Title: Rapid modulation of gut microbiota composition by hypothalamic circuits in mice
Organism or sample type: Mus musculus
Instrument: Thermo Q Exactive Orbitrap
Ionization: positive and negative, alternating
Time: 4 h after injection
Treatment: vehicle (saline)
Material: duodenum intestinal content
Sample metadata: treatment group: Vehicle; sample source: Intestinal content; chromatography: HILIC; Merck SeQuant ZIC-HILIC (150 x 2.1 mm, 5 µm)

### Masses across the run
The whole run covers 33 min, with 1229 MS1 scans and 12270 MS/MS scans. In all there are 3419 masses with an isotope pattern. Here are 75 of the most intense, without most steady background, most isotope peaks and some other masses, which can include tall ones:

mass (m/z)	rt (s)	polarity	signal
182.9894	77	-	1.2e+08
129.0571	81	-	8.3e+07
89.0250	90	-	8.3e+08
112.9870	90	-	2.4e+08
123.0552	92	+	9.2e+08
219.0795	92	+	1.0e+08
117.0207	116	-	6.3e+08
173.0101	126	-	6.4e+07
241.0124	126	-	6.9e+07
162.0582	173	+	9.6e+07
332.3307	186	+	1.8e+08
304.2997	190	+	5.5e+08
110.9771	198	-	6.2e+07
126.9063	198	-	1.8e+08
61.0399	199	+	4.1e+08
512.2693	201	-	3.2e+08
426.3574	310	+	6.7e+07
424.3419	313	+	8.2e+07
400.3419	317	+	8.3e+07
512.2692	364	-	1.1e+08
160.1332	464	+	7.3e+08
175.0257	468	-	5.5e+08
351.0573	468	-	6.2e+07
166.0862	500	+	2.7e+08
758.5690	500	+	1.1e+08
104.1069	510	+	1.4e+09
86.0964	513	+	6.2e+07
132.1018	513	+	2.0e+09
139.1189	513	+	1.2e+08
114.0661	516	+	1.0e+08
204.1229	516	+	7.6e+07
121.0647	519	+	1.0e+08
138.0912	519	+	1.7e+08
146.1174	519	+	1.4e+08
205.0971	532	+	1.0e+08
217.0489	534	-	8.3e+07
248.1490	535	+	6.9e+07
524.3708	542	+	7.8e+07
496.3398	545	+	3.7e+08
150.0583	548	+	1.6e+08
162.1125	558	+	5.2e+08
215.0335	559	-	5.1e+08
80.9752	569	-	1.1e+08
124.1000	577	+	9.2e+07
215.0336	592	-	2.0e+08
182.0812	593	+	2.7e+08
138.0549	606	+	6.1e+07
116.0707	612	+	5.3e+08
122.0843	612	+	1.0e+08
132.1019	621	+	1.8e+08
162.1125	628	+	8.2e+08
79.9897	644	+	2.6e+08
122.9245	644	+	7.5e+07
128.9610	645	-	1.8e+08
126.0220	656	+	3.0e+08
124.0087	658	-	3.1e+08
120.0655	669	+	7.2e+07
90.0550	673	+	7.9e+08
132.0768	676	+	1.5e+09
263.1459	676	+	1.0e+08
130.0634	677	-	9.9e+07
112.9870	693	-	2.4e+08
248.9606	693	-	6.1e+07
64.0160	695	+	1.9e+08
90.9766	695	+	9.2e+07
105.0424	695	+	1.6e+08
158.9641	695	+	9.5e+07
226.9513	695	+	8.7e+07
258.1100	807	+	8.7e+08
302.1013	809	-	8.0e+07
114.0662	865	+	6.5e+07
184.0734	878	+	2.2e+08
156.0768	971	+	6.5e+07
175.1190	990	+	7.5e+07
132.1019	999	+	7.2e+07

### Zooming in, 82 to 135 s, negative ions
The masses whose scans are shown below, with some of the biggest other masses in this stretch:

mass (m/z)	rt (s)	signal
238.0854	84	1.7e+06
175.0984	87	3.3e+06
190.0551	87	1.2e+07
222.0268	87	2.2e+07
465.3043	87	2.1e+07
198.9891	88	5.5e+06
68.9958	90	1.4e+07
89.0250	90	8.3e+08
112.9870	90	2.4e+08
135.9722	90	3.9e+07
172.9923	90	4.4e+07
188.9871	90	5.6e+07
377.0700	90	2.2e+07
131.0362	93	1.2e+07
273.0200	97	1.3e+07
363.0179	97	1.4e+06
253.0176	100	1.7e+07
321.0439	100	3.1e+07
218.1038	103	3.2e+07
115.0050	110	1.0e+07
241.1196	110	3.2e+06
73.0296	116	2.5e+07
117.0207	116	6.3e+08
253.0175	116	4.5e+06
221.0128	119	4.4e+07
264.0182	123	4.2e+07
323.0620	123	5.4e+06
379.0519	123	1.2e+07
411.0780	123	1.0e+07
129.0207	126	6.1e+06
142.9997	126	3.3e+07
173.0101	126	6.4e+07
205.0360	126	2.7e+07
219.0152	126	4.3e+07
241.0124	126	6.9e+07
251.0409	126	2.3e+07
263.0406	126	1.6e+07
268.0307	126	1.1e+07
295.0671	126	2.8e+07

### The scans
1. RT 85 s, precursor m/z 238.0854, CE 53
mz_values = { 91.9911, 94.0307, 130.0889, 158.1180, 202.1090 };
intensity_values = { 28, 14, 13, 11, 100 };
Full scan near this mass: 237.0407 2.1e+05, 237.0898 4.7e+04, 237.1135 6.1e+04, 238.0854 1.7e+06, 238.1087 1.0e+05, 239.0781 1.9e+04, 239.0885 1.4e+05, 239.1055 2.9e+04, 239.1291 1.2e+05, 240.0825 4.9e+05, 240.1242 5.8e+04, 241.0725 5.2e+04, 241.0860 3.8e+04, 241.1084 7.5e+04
Tentative composition C9H17ClNO4-. This ion alone may not settle the call. (p = 0.60).
Annotated peaks: 91.9911: C2H3ClNO- (loss of C7H14O3) | 94.0307: C5H4NO- | 158.1180: C8H16NO2- (loss of CHClO2) | 202.1090: C9H16NO4- (loss of HCl)

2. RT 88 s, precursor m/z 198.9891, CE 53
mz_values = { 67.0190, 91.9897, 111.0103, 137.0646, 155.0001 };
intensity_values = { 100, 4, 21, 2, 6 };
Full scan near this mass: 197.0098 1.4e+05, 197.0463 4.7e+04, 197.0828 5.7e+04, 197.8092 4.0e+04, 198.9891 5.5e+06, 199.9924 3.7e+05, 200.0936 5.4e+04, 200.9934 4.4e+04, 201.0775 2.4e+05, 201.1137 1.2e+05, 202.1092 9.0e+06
Candidate ion formulas, none certain: C8H7O2S2-, score 0.55. The first would be C8H8O2S2 as [M-H]-. If C8H7O2S2-: peaks explained: 155.0001 C7H7S2-, 67.0190 C4H3O-.

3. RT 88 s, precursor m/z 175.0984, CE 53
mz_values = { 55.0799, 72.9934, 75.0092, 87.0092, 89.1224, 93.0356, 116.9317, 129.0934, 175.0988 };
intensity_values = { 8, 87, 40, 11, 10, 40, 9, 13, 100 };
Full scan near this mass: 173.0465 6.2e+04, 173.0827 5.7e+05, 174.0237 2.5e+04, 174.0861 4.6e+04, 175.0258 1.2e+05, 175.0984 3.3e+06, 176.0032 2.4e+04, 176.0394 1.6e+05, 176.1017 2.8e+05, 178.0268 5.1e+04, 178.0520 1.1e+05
Neutral losses: CH2O2 to 129.0934. By mass alone: 87.0092 C3H3O3-, 75.0092 C2H3O3-, 72.9934 C2HO3-.

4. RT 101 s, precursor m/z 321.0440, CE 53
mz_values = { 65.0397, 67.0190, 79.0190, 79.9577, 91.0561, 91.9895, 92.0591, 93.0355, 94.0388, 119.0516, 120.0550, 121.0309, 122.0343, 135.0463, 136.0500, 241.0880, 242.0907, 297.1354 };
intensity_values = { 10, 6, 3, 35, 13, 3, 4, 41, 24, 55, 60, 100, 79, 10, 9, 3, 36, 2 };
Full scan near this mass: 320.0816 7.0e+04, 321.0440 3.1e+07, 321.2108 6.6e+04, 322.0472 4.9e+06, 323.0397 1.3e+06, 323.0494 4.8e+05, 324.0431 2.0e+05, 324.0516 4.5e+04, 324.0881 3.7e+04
Ion C15H13O6S-, likely [M-H]- of C15H14O6S; structure open.

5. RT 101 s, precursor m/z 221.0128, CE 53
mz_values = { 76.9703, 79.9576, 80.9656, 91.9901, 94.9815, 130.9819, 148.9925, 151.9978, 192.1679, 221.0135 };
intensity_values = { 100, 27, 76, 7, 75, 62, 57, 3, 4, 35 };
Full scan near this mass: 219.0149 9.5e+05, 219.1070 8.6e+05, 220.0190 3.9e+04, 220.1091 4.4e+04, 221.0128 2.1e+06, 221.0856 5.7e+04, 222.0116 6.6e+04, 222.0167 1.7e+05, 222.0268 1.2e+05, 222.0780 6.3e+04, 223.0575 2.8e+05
Likely inorganic or metal-containing ion. (p = 0.80)

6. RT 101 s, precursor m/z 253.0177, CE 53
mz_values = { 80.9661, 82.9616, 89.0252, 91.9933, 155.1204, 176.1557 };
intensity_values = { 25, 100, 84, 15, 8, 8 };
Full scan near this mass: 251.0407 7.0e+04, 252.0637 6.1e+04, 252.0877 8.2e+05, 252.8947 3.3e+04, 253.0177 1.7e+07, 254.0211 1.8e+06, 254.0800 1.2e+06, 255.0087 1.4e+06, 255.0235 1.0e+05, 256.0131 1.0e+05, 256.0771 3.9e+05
The ion is C11H9O5S-. A better scan would help confirm this. (p = 0.98).
Annotated peaks: 80.9661: HO3S- (loss of C11H8O2) | 89.0252: C3H5O3- (loss of C8H4O2S)

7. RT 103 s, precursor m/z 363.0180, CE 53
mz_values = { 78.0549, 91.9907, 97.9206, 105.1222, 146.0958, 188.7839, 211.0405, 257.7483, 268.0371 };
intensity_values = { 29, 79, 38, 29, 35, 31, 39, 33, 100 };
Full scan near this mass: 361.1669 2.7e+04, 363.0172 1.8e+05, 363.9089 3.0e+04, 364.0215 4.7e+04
Ion C16H11O8S-, likely [M-H]- of C16H12O8S; structure open. A better scan would help confirm this. (p = 0.92).
Annotated peaks: 211.0405: C13H7O3- (loss of C3H4O5S) | 268.0371: C15H8O5-•

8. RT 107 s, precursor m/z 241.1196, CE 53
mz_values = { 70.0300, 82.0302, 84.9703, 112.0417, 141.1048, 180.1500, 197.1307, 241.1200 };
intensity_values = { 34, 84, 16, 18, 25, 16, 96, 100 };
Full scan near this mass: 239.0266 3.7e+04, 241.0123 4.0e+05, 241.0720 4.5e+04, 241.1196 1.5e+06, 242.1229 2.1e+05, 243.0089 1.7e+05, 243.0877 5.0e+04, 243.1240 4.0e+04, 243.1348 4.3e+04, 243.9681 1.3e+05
Ion C11H17N2O4-, likely [M-H]- of C11H18N2O4; structure open. (p = 0.94).
Chance of each structure for C11H18N2O4 [M-H]-: Pyroglutamylleucine, CC(C)CC(NC(=O)C1CCC(=O)N1)C(=O)O 41% | PyroglutamylIsoleucine, CCC(C)C(NC(=O)C1CCC(=O)N1)C(=O)O 28% | 2-[(5-oxopyrrolidine-2-carbonyl)amino]hexanoic acid, CCCCC(NC(=O)C1CCC(=O)N1)C(=O)O 5% | other 26%
Annotated peaks: 70.0300: C3H4NO- (loss of C8H13NO3) | 82.0302: C4H4NO- (loss of C7H13NO3) | 197.1307: C10H17N2O2- (loss of CO2) | 241.1200: C11H17N2O4- (precursor)

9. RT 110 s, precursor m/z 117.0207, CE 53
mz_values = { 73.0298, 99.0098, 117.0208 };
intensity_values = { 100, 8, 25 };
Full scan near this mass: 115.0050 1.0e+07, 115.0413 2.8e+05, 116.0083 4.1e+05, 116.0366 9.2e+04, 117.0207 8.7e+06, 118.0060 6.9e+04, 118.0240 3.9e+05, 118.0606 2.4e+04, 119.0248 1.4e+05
Likely inorganic or metal-containing ion. A better scan would help confirm this. (p = 0.78)

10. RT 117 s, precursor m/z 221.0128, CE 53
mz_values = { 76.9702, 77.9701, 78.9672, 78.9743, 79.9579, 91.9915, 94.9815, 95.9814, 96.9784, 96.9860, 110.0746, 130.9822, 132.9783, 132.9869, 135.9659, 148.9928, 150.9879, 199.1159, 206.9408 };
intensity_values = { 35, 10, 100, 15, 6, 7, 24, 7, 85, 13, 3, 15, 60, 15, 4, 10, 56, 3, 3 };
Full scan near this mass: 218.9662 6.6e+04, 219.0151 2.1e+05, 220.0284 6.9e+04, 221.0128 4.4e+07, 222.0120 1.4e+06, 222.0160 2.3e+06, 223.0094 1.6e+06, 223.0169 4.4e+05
Likely inorganic or metal-containing ion. (p = 0.80)

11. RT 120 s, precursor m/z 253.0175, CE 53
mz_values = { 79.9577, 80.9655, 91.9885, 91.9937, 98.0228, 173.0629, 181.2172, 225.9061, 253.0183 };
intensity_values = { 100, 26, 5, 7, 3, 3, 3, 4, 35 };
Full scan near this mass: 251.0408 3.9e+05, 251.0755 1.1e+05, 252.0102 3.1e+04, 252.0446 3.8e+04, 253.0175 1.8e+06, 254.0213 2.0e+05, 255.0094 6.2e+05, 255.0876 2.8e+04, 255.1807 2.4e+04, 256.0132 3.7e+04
Ion C11H9O5S-, likely [M-H]- of C11H10O5S; structure open. (p = 0.97).
Chance of each structure for C11H10O5S [M-H]-: menadione sulfonic acid, CC1(S(=O)(=O)O)CC(=O)c2ccccc2C1=O 21% | other 79%
Annotated peaks: 80.9655: HO3S- (loss of C11H8O2) | 253.0183: C11H9O5S- (precursor)

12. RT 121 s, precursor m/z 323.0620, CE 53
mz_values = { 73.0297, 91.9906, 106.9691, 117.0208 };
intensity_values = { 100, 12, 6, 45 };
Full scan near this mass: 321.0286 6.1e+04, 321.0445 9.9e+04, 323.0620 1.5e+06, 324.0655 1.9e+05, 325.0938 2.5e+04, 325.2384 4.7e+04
The ion is C11H15O11-. This ion alone may not settle the call. (p = 0.92).
Annotated peaks: 73.0297: C3H5O2-

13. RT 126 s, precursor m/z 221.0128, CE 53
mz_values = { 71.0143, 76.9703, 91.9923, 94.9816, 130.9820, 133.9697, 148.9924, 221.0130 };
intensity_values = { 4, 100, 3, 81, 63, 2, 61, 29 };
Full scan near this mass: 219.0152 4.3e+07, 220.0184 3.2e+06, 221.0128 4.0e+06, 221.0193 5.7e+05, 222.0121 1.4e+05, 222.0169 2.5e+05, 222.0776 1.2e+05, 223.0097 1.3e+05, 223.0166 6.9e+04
Likely inorganic or metal-containing ion. (p = 0.80)

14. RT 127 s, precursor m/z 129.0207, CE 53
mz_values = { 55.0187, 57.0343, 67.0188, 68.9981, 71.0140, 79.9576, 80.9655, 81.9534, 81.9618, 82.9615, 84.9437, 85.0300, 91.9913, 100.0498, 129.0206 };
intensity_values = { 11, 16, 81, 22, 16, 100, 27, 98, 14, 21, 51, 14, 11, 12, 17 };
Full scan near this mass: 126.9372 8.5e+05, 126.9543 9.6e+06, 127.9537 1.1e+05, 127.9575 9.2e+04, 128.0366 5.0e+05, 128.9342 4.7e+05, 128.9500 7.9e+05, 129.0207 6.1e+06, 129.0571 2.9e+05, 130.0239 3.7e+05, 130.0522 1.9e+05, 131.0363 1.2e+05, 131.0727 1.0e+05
Likely inorganic or metal-containing ion. A better scan would help confirm this. (p = 0.78)

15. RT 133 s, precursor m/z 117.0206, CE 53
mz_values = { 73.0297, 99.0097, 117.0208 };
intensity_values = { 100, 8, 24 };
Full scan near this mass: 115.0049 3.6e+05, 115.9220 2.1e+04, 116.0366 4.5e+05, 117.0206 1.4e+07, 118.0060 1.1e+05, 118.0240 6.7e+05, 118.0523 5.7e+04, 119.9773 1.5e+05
Tentative composition C5HN4-. This ion alone may not settle the call.

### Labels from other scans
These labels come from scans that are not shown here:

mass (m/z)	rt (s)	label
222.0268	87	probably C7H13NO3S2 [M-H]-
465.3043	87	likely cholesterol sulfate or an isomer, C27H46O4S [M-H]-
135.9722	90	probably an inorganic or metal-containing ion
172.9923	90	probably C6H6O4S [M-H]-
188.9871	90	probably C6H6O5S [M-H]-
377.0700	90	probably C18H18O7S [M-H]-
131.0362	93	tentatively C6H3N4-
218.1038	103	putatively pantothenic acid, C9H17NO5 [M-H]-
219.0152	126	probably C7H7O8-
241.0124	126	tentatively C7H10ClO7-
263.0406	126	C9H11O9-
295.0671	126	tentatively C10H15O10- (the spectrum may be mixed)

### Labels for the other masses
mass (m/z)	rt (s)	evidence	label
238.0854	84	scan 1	tentatively C9H17ClNO4-
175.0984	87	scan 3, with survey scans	probably an isotope peak of 172.0990
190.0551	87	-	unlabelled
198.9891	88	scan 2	unlabelled
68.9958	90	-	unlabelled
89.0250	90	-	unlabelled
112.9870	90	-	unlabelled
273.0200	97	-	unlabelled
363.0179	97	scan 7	probably C16H12O8S [M-H]-
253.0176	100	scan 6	probably C11H9O5S-
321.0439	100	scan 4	probably C15H14O6S [M-H]-
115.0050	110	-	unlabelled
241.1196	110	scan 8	probably C11H18N2O4 [M-H]-
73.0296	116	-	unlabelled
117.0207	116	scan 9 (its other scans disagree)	probably an inorganic or metal-containing ion
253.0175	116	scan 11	probably C11H10O5S [M-H]-
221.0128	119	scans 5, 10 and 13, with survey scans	probably an isotope peak of 219.0152
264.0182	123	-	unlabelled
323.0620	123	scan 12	probably C11H15O11-
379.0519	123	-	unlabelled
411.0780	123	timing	probably [2M-H]- of the molecule that gives 241.0124 (tentatively C7H10O7)
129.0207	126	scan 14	probably an inorganic or metal-containing ion
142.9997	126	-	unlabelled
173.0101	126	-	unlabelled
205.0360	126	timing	probably [M-H]- of the molecule that gives 241.0124 (tentatively C7H10O7)
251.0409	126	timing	probably [M+HCOO]- of the molecule that gives 241.0124 (tentatively C7H10O7)
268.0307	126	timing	probably [M+NO3]- of the molecule that gives 241.0124 (tentatively C7H10O7)

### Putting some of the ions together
- At 126 s, 5 masses probably come from one molecule, C7H10O7: 241.0124 [M+Cl]-, 205.0360 [M-H]-, 251.0409 [M+HCOO]-, 268.0307 [M+NO3]- and 411.0780 [2M-H]-.